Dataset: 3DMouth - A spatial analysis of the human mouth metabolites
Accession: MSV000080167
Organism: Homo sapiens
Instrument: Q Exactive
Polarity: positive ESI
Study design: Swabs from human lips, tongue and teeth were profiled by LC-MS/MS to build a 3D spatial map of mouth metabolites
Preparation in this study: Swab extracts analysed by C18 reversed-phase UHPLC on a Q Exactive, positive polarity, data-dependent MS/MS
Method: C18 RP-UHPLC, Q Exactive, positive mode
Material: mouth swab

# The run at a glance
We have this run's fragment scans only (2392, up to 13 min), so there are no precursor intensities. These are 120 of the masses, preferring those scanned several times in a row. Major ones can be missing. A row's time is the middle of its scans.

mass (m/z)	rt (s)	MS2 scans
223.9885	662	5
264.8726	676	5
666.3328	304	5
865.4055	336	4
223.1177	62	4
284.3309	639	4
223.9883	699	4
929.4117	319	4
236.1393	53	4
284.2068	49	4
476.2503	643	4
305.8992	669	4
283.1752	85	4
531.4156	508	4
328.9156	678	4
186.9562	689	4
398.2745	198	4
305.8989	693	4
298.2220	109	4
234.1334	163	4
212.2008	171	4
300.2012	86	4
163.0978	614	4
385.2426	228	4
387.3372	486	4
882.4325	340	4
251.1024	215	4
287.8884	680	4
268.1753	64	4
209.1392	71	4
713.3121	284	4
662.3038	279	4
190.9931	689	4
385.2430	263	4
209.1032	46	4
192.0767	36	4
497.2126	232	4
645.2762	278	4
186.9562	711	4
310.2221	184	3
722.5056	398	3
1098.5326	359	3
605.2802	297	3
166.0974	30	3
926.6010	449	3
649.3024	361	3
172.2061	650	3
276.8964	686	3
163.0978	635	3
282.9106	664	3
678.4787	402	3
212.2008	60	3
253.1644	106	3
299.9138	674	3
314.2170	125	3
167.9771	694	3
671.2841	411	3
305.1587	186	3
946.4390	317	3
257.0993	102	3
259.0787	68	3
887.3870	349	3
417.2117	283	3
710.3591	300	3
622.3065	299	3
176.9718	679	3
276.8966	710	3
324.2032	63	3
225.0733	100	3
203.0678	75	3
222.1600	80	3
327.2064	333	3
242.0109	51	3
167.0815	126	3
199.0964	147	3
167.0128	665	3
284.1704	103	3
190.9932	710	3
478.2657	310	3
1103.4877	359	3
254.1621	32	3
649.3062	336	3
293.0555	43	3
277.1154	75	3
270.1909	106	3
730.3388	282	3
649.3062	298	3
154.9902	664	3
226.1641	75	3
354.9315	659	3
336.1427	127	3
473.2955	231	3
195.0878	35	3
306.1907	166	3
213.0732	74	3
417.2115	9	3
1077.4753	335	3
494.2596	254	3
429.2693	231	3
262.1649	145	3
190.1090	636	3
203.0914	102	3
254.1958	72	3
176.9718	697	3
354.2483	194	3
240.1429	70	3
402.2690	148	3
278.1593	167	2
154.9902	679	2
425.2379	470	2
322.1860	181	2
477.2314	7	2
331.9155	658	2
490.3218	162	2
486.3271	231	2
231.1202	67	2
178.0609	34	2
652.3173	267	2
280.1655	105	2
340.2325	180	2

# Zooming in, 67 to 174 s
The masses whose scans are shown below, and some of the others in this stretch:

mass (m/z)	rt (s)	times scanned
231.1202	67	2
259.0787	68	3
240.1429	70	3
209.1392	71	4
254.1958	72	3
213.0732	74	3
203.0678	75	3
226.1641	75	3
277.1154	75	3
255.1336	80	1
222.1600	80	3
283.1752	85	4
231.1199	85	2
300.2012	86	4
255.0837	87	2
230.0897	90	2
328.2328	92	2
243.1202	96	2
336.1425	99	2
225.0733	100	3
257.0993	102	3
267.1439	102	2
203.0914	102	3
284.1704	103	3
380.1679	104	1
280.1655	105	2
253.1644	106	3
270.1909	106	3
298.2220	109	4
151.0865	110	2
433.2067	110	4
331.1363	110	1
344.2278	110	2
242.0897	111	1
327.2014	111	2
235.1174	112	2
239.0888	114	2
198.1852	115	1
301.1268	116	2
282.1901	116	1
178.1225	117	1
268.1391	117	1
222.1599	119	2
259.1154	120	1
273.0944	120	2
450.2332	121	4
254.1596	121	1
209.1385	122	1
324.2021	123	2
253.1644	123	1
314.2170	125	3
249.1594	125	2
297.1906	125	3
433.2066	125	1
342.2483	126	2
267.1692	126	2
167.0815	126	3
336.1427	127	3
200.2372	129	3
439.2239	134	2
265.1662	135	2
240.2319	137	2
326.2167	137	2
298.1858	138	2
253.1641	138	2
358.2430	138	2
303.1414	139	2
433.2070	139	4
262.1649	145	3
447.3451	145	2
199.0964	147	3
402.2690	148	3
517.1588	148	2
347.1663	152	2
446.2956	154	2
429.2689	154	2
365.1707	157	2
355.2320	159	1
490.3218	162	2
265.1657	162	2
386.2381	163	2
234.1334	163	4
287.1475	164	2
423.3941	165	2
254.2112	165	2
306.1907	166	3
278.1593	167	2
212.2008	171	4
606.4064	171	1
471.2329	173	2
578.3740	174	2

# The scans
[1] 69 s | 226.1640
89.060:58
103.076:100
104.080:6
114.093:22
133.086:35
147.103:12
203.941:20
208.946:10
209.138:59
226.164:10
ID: Composition C9H24NO5+; not identified further. Class: Organooxygen compounds.
Fragment ions: m/z 226.164 C9H24NO5+ precursor; m/z 209.138 C9H21O5+ (loss of NH3); m/z 147.103 C7H15O3+; m/z 103.076 C5H11O2+; m/z 89.060 C4H9O2+

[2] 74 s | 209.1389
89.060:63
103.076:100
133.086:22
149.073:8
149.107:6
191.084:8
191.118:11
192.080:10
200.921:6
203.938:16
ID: Likely COCCOCCOCCOCCO (C9H20O5, [M+H]+).
Chance of each structure for C9H20O5 [M+H]+: COCCOCCOCCOCCO, p=0.74; none of these, p=0.26
Fragment ions: m/z 103.076 C5H11O2+ (*CCOCCOC); m/z 89.060 C4H9O2+ (loss of C5H12O3)

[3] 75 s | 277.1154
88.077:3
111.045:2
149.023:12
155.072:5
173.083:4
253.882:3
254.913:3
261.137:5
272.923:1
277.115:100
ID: C12H18N2NaO4+; most likely C12H18N2O4 as [M+Na]+. No structure assigned. Class: Benzene and substituted derivatives. Another ion of the same compound would help confirm this.
Fragment ions: m/z 277.115 C12H18N2NaO4+ precursor; m/z 111.045 C6H7O2+ (loss of C6H11N2NaO2); m/z 88.077 C4H10NO+ (loss of C8H8NNaO3)

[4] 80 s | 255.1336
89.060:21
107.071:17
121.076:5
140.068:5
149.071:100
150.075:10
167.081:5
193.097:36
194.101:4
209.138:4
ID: Comes out with scan 3, and together they fit one molecule, C12H18N2O4, as [M+Na]+ there and [M+H]+ here. [M+H]+ of C12H18N2O4; a weak lead is Cc1ccc(NC(=O)OCCOCCO)cc1N or something close to it. Class: Benzene and substituted derivatives.
Chance of each structure for C12H18N2O4 [M+H]+: Cc1ccc(NC(=O)OCCOCCO)cc1N, p=0.39; Cc1ccc(N)cc1NC(=O)OCCOCCO, p=0.21; Cc1c(N)cccc1NC(=O)OCCOCCO, p=0.15; none of these, p=0.25
Fragment ions: m/z 193.097 C10H13N2O2+ (loss of C2H6O2); m/z 167.081 C8H11N2O2+ (loss of C4H8O2); m/z 149.071 C8H9N2O+ (loss of C4H10O3); m/z 121.076 C7H9N2+ (loss of C5H10O4); m/z 107.071 C4H11O3+ (loss of C8H8N2O); m/z 89.060 C4H9O2+ (loss of C8H10N2O2)

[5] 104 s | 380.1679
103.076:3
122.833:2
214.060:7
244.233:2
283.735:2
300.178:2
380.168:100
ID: C18H23N5NaO3+; most likely C18H23N5O3 as [M+Na]+. No structure assigned. Another ion of the same compound would help confirm this.
Fragment ions: m/z 380.168 C18H23N5NaO3+ precursor; m/z 103.076 C5H11O2+

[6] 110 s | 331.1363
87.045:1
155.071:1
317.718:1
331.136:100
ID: Composition C13H24NaO8+; not identified further. Another ion of the same compound would help confirm this.
Fragment ions: m/z 331.136 C13H24NaO8+ precursor; m/z 87.045 C4H7O2+

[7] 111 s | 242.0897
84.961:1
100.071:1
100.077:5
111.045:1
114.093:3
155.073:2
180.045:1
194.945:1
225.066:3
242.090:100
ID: Composition C11H13N3NaO2+; not identified further. Another ion of the same compound would help confirm this.
Fragment ions: m/z 242.090 C11H13N3NaO2+ precursor; m/z 225.066 C11H10N2NaO2+ (loss of NH3); m/z 111.045 C6H7O2+ (loss of C5H6N3Na); m/z 100.077 C5H10NO+ (loss of C6H3N2NaO)

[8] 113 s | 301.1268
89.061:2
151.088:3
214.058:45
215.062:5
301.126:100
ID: Best ion formula, uncertain: C13H18N4NaO3+. Another ion of the same compound would help confirm this.
Fragment ions: m/z 301.126 C13H18N4NaO3+ precursor; m/z 214.058 C9H9N3NaO2+ (loss of C4H9NO); m/z 151.088 C8H11N2O+ (loss of C5H7N2NaO2)

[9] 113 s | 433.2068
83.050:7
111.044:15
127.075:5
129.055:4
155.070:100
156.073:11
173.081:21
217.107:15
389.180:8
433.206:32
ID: Tentatively 1,4,7,14,17,20-hexaoxacyclohexacosane-8,13,21,26-tetrone, O=C1CCCCC(=O)OCCOCCOC(=O)CCCCC(=O)OCCOCCO1 (C20H32O10, [M+H]+). Class: Carboxylic acids and derivatives.
Chance of each structure for C20H32O10 [M+H]+: 1,4,7,14,17,20-hexaoxacyclohexacosane-8,13,21,26-tetrone, O=C1CCCCC(=O)OCCOCCOC(=O)CCCCC(=O)OCCOCCO1, p=0.67; none of these, p=0.33
Fragment ions: m/z 433.206 C20H33O10+ precursor; m/z 389.180 C18H29O9+ (loss of C2H4O); m/z 217.107 C10H17O5+; m/z 129.055 C6H9O3+; m/z 127.075 C7H11O2+; m/z 111.044 C6H7O2+; m/z 83.050 C5H7O+

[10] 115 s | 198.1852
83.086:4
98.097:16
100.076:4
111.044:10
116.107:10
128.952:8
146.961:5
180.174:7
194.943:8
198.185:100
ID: C12H24NO+; most likely C12H23NO as [M+H]+. No structure assigned.
Chance of each structure for C12H23NO [M+H]+: 2-(cyclohexylamino)cyclohexan-1-ol, OC1CCCCC1NC1CCCCC1, p=0.24; none of these, p=0.76
Fragment ions: m/z 198.185 C12H24NO+ precursor; m/z 180.174 C12H22N+ (loss of H2O); m/z 116.107 C6H14NO+ (loss of C6H10); m/z 100.076 C5H10NO+ (loss of C7H14); m/z 98.097 C6H12N+ (loss of C6H12O); m/z 83.086 C6H11+ (loss of C6H13NO)

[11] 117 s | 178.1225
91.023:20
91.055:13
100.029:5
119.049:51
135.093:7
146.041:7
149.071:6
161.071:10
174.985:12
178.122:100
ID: Composition C11H16NO+; not identified further. A better scan would help confirm this.

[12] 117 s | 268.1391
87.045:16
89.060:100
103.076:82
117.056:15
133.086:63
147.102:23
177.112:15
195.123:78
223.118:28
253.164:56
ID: C10H22NO7+; most likely C10H18O7 as [M+NH4]+. No structure assigned. Class: Carboxylic acids and derivatives.
Fragment ions: m/z 223.118 C9H19O6+ (loss of CH3NO); m/z 195.123 C8H19O5+ (loss of C2H3NO2); m/z 177.112 C8H17O4+ (loss of C2H5NO3); m/z 147.102 C7H15O3+ (loss of C3H7NO4); m/z 117.056 C5H9O3+ (loss of C5H13NO4); m/z 103.076 C5H11O2+ (loss of C5H11NO5); m/z 89.060 C4H9O2+ (loss of C6H13NO5); m/z 87.045 C4H7O2+ (loss of C6H15NO5)

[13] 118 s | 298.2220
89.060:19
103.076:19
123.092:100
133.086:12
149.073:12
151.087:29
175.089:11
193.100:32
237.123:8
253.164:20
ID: Mass differences fit C2H7N to 253.164. Small ions: 89.060 C4H9O2+. Often a marker: 89.060 (polyethylene glycol unit); isomers are possible. Formula: undetermined. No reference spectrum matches.

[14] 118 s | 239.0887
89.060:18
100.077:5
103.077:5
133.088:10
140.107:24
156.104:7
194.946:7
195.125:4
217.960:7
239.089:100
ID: Composition C10H16NaO5+; not identified further. Another ion of the same compound would help confirm this.

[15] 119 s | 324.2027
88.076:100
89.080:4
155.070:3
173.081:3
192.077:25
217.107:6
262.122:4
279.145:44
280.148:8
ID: Composition C14H30NO7+; not identified further. A better scan would help confirm this.
Fragment ions: m/z 279.145 C12H23O7+ (loss of C2H7N)

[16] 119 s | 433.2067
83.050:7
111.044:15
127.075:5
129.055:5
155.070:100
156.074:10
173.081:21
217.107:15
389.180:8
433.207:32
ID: Tentatively 1,4,7,14,17,20-hexaoxacyclohexacosane-8,13,21,26-tetrone, O=C1CCCCC(=O)OCCOCCOC(=O)CCCCC(=O)OCCOCCO1 (C20H32O10, [M+H]+). Class: Carboxylic acids and derivatives.
Chance of each structure for C20H32O10 [M+H]+: 1,4,7,14,17,20-hexaoxacyclohexacosane-8,13,21,26-tetrone, O=C1CCCCC(=O)OCCOCCOC(=O)CCCCC(=O)OCCOCCO1, p=0.67; none of these, p=0.33
Fragment ions: m/z 433.207 C20H33O10+ precursor; m/z 389.180 C18H29O9+ (loss of C2H4O); m/z 217.107 C10H17O5+; m/z 129.055 C6H9O3+; m/z 127.075 C7H11O2+; m/z 111.044 C6H7O2+; m/z 83.050 C5H7O+

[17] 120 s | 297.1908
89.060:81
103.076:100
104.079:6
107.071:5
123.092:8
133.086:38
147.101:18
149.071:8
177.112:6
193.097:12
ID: [M+H]+ of C13H28O7; a weak lead is hexaethylene glycol monomethyl ether, COCCOCCOCCOCCOCCOCCO or something close to it. Class: Organooxygen compounds.
Chance of each structure for C13H28O7 [M+H]+: hexaethylene glycol monomethyl ether, COCCOCCOCCOCCOCCOCCO, p=0.45; none of these, p=0.55
Fragment ions: m/z 177.112 C8H17O4+ (loss of C5H12O3); m/z 147.101 C7H15O3+ (loss of C6H14O4); m/z 107.071 C4H11O3+ (loss of C9H18O4); m/z 103.076 C5H11O2+ (loss of C8H18O5); m/z 89.060 C4H9O2+

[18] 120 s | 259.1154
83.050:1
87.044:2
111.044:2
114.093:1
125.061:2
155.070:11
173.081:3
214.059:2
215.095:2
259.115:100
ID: C10H20NaO6+; most likely C10H20O6 as [M+Na]+. No structure assigned. Another ion of the same compound would help confirm this.
Fragment ions: m/z 259.115 C10H20NaO6+ precursor; m/z 125.061 C7H9O2+; m/z 111.044 C6H7O2+; m/z 87.044 C4H7O2+ (loss of C6H13NaO4); m/z 83.050 C5H7O+

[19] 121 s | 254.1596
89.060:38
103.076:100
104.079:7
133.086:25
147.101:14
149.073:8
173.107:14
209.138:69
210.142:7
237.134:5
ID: Appears at about the same time as scan 18, and the two masses fit one molecule, C10H20O6, as [M+Na]+ there and [M+NH4]+ here. [M+NH4]+ of C10H20O6; a weak lead is 2-[2-[2-(2-methoxyethoxy)ethoxy]ethoxy]ethyl formate, COCCOCCOCCOCCOC=O or something close to it. Class: Carboxylic acids and derivatives.
Chance of each structure for C10H20O6 [M+NH4]+: 2-[2-[2-(2-methoxyethoxy)ethoxy]ethoxy]ethyl formate, COCCOCCOCCOCCOC=O, p=0.35; none of these, p=0.65
Fragment ions: m/z 237.134 C10H21O6+ (loss of NH3); m/z 209.138 C9H21O5+ (loss of CH3NO); m/z 147.101 C7H15O3+ (loss of C3H9NO3); m/z 103.076 C5H11O2+ (loss of C5H13NO4); m/z 89.060 C4H9O2+ (loss of C6H15NO4)

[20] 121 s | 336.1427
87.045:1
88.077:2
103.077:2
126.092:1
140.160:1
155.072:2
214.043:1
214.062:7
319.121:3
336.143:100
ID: Best ion formula, uncertain: C16H19N5NaO2+. A better scan would help confirm this.
Fragment ions: m/z 336.143 C16H19N5NaO2+ precursor; m/z 319.121 C16H16N4NaO2+ (loss of NH3); m/z 126.092 C7H12NO+; m/z 103.077 C5H11O2+; m/z 88.077 C4H10NO+; m/z 87.045 C4H7O2+

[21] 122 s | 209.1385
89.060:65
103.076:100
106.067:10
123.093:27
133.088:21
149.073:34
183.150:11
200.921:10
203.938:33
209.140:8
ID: Composition C9H21O5+; not identified further. Class: Organooxygen compounds. May be an in-source fragment.
Fragment ions: m/z 209.140 C9H21O5+ precursor; m/z 103.076 C5H11O2+ (loss of C4H10O3); m/z 89.060 C4H9O2+ (loss of C5H12O3)

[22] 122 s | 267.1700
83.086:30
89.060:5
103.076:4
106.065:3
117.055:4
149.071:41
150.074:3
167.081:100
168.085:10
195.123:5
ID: Best ion formula, uncertain: C14H23N2O3+.
Fragment ions: m/z 167.081 C8H11N2O2+ (loss of C6H12O); m/z 149.071 C8H9N2O+ (loss of C6H14O2); m/z 117.055 C5H9O3+ (loss of C9H14N2); m/z 83.086 C6H11+ (loss of C8H12N2O3)

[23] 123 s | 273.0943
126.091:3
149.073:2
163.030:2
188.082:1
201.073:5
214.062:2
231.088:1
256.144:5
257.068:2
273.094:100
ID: Elutes with scan 12, and the two masses fit one molecule, C10H18O7, as [M+NH4]+ there and [M+Na]+ here. So this ion is probably C10H18NaO7+.

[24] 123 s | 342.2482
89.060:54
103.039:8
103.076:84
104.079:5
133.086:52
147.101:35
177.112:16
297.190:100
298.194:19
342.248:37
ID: Best ion formula, uncertain: C15H36NO7+. A better scan would help confirm this.
Fragment ions: m/z 342.248 C15H36NO7+ precursor; m/z 297.190 C13H29O7+ (loss of C2H7N); m/z 177.112 C8H17O4+; m/z 147.101 C7H15O3+; m/z 103.076 C5H11O2+; m/z 103.039 C4H7O3+; m/z 89.060 C4H9O2+

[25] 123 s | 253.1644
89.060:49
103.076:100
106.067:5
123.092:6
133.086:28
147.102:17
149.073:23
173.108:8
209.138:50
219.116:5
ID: [M+H]+ of C11H24O6; a weak lead is 2,5,8,11,14-Pentaoxahexadecan-16-ol, COCCOCCOCCOCCOCCO or something close to it.
Chance of each structure for C11H24O6 [M+H]+: 2,5,8,11,14-Pentaoxahexadecan-16-ol, COCCOCCOCCOCCOCCO, p=0.23; none of these, p=0.77
Fragment ions: m/z 209.138 C9H21O5+ (loss of C2H4O); m/z 147.102 C7H15O3+ (loss of C4H10O3); m/z 103.076 C5H11O2+ (loss of C6H14O4); m/z 89.060 C4H9O2+ (loss of C7H16O4)

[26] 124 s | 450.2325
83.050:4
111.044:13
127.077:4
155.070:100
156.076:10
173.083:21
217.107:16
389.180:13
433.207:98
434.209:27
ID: Likely 1,4,7,14,17,20-hexaoxacyclohexacosane-8,13,21,26-tetrone, O=C1CCCCC(=O)OCCOCCOC(=O)CCCCC(=O)OCCOCCO1 (C20H32O10, [M+NH4]+). Class: Carboxylic acids and derivatives.
Chance of each structure for C20H32O10 [M+NH4]+: 1,4,7,14,17,20-hexaoxacyclohexacosane-8,13,21,26-tetrone, O=C1CCCCC(=O)OCCOCCOC(=O)CCCCC(=O)OCCOCCO1, p=0.74; none of these, p=0.26
Fragment ions: m/z 433.207 C20H33O10+ (loss of NH3); m/z 389.180 C18H29O9+ (loss of C2H7NO); m/z 217.107 C10H17O5+; m/z 127.077 C7H11O2+; m/z 111.044 C6H7O2+; m/z 83.050 C5H7O+

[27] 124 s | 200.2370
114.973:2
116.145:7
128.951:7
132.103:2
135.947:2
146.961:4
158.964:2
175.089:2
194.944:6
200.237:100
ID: Best ion formula, uncertain: C13H30N+. A better scan would help confirm this.

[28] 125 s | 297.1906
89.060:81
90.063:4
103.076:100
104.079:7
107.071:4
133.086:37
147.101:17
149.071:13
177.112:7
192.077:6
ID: [M+H]+ of C13H28O7; a weak lead is hexaethylene glycol monomethyl ether, COCCOCCOCCOCCOCCOCCO or something close to it. Class: Organooxygen compounds.
Chance of each structure for C13H28O7 [M+H]+: hexaethylene glycol monomethyl ether, COCCOCCOCCOCCOCCOCCO, p=0.45; none of these, p=0.55
Fragment ions: m/z 177.112 C8H17O4+ (loss of C5H12O3); m/z 147.101 C7H15O3+ (loss of C6H14O4); m/z 103.076 C5H11O2+ (loss of C8H18O5); m/z 89.060 C4H9O2+

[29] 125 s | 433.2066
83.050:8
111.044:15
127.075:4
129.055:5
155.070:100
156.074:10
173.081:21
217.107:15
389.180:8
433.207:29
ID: Tentatively 1,4,7,14,17,20-hexaoxacyclohexacosane-8,13,21,26-tetrone, O=C1CCCCC(=O)OCCOCCOC(=O)CCCCC(=O)OCCOCCO1 (C20H32O10, [M+H]+). Class: Carboxylic acids and derivatives.
Chance of each structure for C20H32O10 [M+H]+: 1,4,7,14,17,20-hexaoxacyclohexacosane-8,13,21,26-tetrone, O=C1CCCCC(=O)OCCOCCOC(=O)CCCCC(=O)OCCOCCO1, p=0.67; none of these, p=0.33
Fragment ions: m/z 433.207 C20H33O10+ precursor; m/z 389.180 C18H29O9+ (loss of C2H4O); m/z 217.107 C10H17O5+; m/z 129.055 C6H9O3+; m/z 127.075 C7H11O2+; m/z 111.044 C6H7O2+; m/z 83.050 C5H7O+

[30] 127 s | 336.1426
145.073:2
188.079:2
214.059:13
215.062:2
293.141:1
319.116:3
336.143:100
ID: C16H19N5NaO2+; most likely C16H19N5O2 as [M+Na]+. No structure assigned.
Fragment ions: m/z 336.143 C16H19N5NaO2+ precursor; m/z 319.116 C16H16N4NaO2+ (loss of NH3); m/z 293.141 C15H18N4NaO+ (loss of HNCO); m/z 214.059 C9H9N3NaO2+ (loss of C7H10N2); m/z 188.079 C8H11N3NaO+ (loss of C8H8N2O)

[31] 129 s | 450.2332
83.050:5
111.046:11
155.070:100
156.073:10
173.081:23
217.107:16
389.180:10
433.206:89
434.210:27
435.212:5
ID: Likely 1,4,7,14,17,20-hexaoxacyclohexacosane-8,13,21,26-tetrone, O=C1CCCCC(=O)OCCOCCOC(=O)CCCCC(=O)OCCOCCO1 (C20H32O10, [M+NH4]+). Class: Carboxylic acids and derivatives.
Chance of each structure for C20H32O10 [M+NH4]+: 1,4,7,14,17,20-hexaoxacyclohexacosane-8,13,21,26-tetrone, O=C1CCCCC(=O)OCCOCCOC(=O)CCCCC(=O)OCCOCCO1, p=0.74; none of these, p=0.26
Fragment ions: m/z 433.206 C20H33O10+ (loss of NH3); m/z 389.180 C18H29O9+ (loss of C2H7NO); m/z 217.107 C10H17O5+; m/z 111.046 C6H7O2+; m/z 83.050 C5H7O+

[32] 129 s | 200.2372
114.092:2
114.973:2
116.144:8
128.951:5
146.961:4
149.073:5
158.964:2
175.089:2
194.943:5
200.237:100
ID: Best ion formula, uncertain: C13H30N+. A better scan would help confirm this.

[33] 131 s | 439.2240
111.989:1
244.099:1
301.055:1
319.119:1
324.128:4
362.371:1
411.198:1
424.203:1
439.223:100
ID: Ranked ion formulas (unconfirmed): C25H31N2O5+ 0.14. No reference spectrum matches.

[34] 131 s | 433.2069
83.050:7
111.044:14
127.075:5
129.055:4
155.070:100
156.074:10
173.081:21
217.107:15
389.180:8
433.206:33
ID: Tentatively 1,4,7,14,17,20-hexaoxacyclohexacosane-8,13,21,26-tetrone, O=C1CCCCC(=O)OCCOCCOC(=O)CCCCC(=O)OCCOCCO1 (C20H32O10, [M+H]+). Class: Carboxylic acids and derivatives.
Chance of each structure for C20H32O10 [M+H]+: 1,4,7,14,17,20-hexaoxacyclohexacosane-8,13,21,26-tetrone, O=C1CCCCC(=O)OCCOCCOC(=O)CCCCC(=O)OCCOCCO1, p=0.67; none of these, p=0.33
Fragment ions: m/z 433.206 C20H33O10+ precursor; m/z 389.180 C18H29O9+ (loss of C2H4O); m/z 217.107 C10H17O5+; m/z 129.055 C6H9O3+; m/z 127.075 C7H11O2+; m/z 111.044 C6H7O2+; m/z 83.050 C5H7O+

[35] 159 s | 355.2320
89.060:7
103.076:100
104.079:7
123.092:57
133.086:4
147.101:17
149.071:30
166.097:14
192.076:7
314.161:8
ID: Composition C16H35O8+; not identified further. May be an in-source fragment.
Fragment ions: m/z 147.101 C7H15O3+; m/z 103.076 C5H11O2+; m/z 89.060 C4H9O2+

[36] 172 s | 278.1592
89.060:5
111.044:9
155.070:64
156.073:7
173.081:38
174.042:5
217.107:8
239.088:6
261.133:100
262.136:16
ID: Tentatively 1,4,7,10-tetraoxacyclohexadecane-11,16-dione, O=C1CCCCC(=O)OCCOCCOCCO1 (C12H20O6, [M+NH4]+).
Chance of each structure for C12H20O6 [M+NH4]+: 1,4,7,10-tetraoxacyclohexadecane-11,16-dione, O=C1CCCCC(=O)OCCOCCOCCO1, p=0.61; none of these, p=0.39
Fragment ions: m/z 261.133 C12H21O6+ (loss of NH3); m/z 217.107 C10H17O5+ (loss of C2H7NO); m/z 111.044 C6H7O2+; m/z 89.060 C4H9O2+ (loss of C8H15NO4)

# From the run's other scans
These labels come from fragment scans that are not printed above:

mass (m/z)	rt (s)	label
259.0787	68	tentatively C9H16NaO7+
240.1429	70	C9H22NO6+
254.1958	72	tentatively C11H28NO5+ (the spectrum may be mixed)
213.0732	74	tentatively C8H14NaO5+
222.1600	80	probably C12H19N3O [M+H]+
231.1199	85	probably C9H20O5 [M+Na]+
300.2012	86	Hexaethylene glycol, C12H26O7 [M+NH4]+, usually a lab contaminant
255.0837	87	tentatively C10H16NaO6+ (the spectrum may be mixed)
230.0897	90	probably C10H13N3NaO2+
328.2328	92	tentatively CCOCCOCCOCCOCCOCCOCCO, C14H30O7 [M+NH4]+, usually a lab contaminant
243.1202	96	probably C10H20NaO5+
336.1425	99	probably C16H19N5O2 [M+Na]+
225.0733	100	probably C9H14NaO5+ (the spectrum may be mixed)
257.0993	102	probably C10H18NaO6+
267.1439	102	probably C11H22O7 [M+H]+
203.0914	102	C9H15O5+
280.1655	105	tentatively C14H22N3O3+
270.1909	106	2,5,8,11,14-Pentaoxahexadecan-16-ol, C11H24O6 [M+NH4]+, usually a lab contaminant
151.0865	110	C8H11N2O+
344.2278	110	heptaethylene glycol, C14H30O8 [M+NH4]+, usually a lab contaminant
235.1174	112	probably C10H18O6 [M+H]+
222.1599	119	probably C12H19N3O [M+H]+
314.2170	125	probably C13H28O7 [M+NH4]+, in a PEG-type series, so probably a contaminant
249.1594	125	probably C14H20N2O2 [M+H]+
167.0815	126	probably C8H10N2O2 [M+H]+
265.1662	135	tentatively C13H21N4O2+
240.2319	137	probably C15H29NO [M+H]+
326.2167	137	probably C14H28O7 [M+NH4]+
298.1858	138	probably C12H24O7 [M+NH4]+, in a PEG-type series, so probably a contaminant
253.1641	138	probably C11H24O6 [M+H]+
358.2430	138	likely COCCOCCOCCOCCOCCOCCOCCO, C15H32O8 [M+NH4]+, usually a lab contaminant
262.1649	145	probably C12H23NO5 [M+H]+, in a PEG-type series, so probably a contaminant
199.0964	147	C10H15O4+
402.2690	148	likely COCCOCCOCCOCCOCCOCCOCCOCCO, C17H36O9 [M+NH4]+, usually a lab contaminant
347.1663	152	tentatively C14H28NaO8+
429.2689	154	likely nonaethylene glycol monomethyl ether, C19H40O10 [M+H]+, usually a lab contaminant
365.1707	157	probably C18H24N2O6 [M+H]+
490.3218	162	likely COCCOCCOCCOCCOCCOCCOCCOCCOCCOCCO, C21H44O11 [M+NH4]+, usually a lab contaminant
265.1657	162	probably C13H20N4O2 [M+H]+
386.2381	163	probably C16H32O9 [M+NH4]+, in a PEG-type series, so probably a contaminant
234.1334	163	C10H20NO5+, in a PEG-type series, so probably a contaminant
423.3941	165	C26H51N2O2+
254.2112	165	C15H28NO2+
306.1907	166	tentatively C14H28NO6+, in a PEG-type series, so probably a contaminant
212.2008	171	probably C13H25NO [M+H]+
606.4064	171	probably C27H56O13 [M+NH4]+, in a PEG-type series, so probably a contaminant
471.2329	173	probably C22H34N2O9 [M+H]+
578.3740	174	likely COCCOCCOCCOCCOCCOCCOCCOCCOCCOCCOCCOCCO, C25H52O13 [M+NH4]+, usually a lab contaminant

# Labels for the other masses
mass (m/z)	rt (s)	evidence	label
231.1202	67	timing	probably [M+Na]+ of the molecule that gives 209.1392 (likely COCCOCCOCCOCCO), usually a lab contaminant
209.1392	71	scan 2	likely COCCOCCOCCOCCO, C9H20O5 [M+H]+, usually a lab contaminant
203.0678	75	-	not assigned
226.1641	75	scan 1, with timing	probably [M+NH4]+ of the molecule that gives 209.1392 (likely COCCOCCOCCOCCO), usually a lab contaminant
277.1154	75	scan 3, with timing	probably [M+Na]+ of the molecule that gives 255.1336 (tentatively Cc1ccc(NC(=O)OCCOCCO)cc1N or an isomer)
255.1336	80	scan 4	tentatively Cc1ccc(NC(=O)OCCOCCO)cc1N or an isomer, C12H18N2O4 [M+H]+
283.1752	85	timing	probably [M+H]+ of the molecule that gives 300.2012 (Hexaethylene glycol), usually a lab contaminant
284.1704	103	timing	probably [M+NH4]+ of the molecule that gives 267.1439 (C11H22O7)
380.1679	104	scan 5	probably C18H23N5O3 [M+Na]+
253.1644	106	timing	probably [M+H]+ of the molecule that gives 270.1909 (2,5,8,11,14-Pentaoxahexadecan-16-ol), usually a lab contaminant
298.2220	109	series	likely an ethoxylated polymer, one of a series 44.026 Da apart in neutral mass
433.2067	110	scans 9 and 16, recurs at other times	tentatively 1,4,7,14,17,20-hexaoxacyclohexacosane-8,13,21,26-tetrone, C20H32O10 [M+H]+, usually a lab contaminant (perhaps background, or a peak's tail)
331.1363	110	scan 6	probably C13H24NaO8+
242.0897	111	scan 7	probably C11H13N3NaO2+
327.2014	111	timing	probably [M+H]+ of the molecule that gives 344.2278 (heptaethylene glycol), usually a lab contaminant
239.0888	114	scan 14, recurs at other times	probably C10H16NaO5+ (perhaps background, or a peak's tail)
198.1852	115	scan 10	probably C12H23NO [M+H]+
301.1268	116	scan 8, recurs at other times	tentatively C13H18N4NaO3+ (perhaps background, or a peak's tail)
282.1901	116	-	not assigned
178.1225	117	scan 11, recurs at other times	probably C11H16NO+ (perhaps background, or a peak's tail)
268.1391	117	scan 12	probably C10H18O7 [M+NH4]+
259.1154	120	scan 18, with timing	probably [M+Na]+ of the molecule that gives 254.1596 (C10H20O6), usually a lab contaminant
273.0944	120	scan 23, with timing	probably [M+Na]+ of the molecule that gives 268.1391 (C10H18O7)
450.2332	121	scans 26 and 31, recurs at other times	likely 1,4,7,14,17,20-hexaoxacyclohexacosane-8,13,21,26-tetrone, C20H32O10 [M+NH4]+, usually a lab contaminant (perhaps background, or a peak's tail)
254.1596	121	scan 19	tentatively 2-[2-[2-(2-methoxyethoxy)ethoxy]ethoxy]ethyl formate or an isomer, C10H20O6 [M+NH4]+, usually a lab contaminant
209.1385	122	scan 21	C9H21O5+
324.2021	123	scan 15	probably C14H30NO7+
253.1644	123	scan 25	tentatively 2,5,8,11,14-Pentaoxahexadecan-16-ol or an isomer, C11H24O6 [M+H]+, usually a lab contaminant
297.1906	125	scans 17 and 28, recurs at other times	tentatively hexaethylene glycol monomethyl ether or an isomer, C13H28O7 [M+H]+, usually a lab contaminant (perhaps background, or a peak's tail)
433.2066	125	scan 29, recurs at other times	tentatively 1,4,7,14,17,20-hexaoxacyclohexacosane-8,13,21,26-tetrone, C20H32O10 [M+H]+, usually a lab contaminant (perhaps background, or a peak's tail)
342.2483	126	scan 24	tentatively C15H36NO7+, in a PEG-type series, so probably a contaminant
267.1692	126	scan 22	tentatively C14H23N2O3+
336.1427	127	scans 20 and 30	probably C16H19N5O2 [M+Na]+
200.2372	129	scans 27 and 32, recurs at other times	tentatively C13H30N+ (perhaps background, or a peak's tail)
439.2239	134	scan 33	not assigned
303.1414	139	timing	probably [M+Na]+ of the molecule that gives 298.1858 (C12H24O7), in a PEG-type series, so probably a contaminant
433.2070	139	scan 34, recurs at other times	tentatively 1,4,7,14,17,20-hexaoxacyclohexacosane-8,13,21,26-tetrone, C20H32O10 [M+H]+, usually a lab contaminant (perhaps background, or a peak's tail)
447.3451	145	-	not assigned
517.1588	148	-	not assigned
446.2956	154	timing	probably [M+NH4]+ of the molecule that gives 429.2689 (likely nonaethylene glycol monomethyl ether), usually a lab contaminant
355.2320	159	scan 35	C16H35O8+
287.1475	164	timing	probably [M+Na]+ of the molecule that gives 265.1657 (C13H20N4O2)
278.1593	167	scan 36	tentatively 1,4,7,10-tetraoxacyclohexadecane-11,16-dione, C12H20O6 [M+NH4]+, usually a lab contaminant

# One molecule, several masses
- At 71 s, 3 masses probably come from one molecule, likely COCCOCCOCCOCCO (C9H20O5), usually a lab contaminant: 209.1392 [M+H]+, 231.1202 [M+Na]+ and 226.1641 [M+NH4]+.
- At 80 s, 2 masses probably come from one molecule, tentatively Cc1ccc(NC(=O)OCCOCCO)cc1N or an isomer (C12H18N2O4): 255.1336 [M+H]+ and 277.1154 [M+Na]+.
- At 86 s, 2 masses probably come from one molecule, Hexaethylene glycol (C12H26O7), usually a lab contaminant: 300.2012 [M+NH4]+ and 283.1752 [M+H]+.
- At 102 s, 2 masses probably come from one molecule, C11H22O7: 267.1439 [M+H]+ and 284.1704 [M+NH4]+.
- At 106 s, 2 masses probably come from one molecule, 2,5,8,11,14-Pentaoxahexadecan-16-ol (C11H24O6), usually a lab contaminant: 270.1909 [M+NH4]+ and 253.1644 [M+H]+.
- At 110 s, 2 masses probably come from one molecule, heptaethylene glycol (C14H30O8), usually a lab contaminant: 344.2278 [M+NH4]+ and 327.2014 [M+H]+.
- At 117 s, 2 masses probably come from one molecule, C10H18O7: 268.1391 [M+NH4]+ and 273.0944 [M+Na]+.
- At 121 s, 2 masses probably come from one molecule, tentatively 2-[2-[2-(2-methoxyethoxy)ethoxy]ethoxy]ethyl formate or an isomer (C10H20O6), usually a lab contaminant: 254.1596 [M+NH4]+ and 259.1154 [M+Na]+.
- At 138 s, 2 masses probably come from one molecule, C12H24O7, in a PEG-type series, so probably a contaminant: 298.1858 [M+NH4]+ and 303.1414 [M+Na]+.
- At 154 s, 2 masses probably come from one molecule, likely nonaethylene glycol monomethyl ether (C19H40O10), usually a lab contaminant: 429.2689 [M+H]+ and 446.2956 [M+NH4]+.
- At 162 s, 2 masses probably come from one molecule, C13H20N4O2: 265.1657 [M+H]+ and 287.1475 [M+Na]+.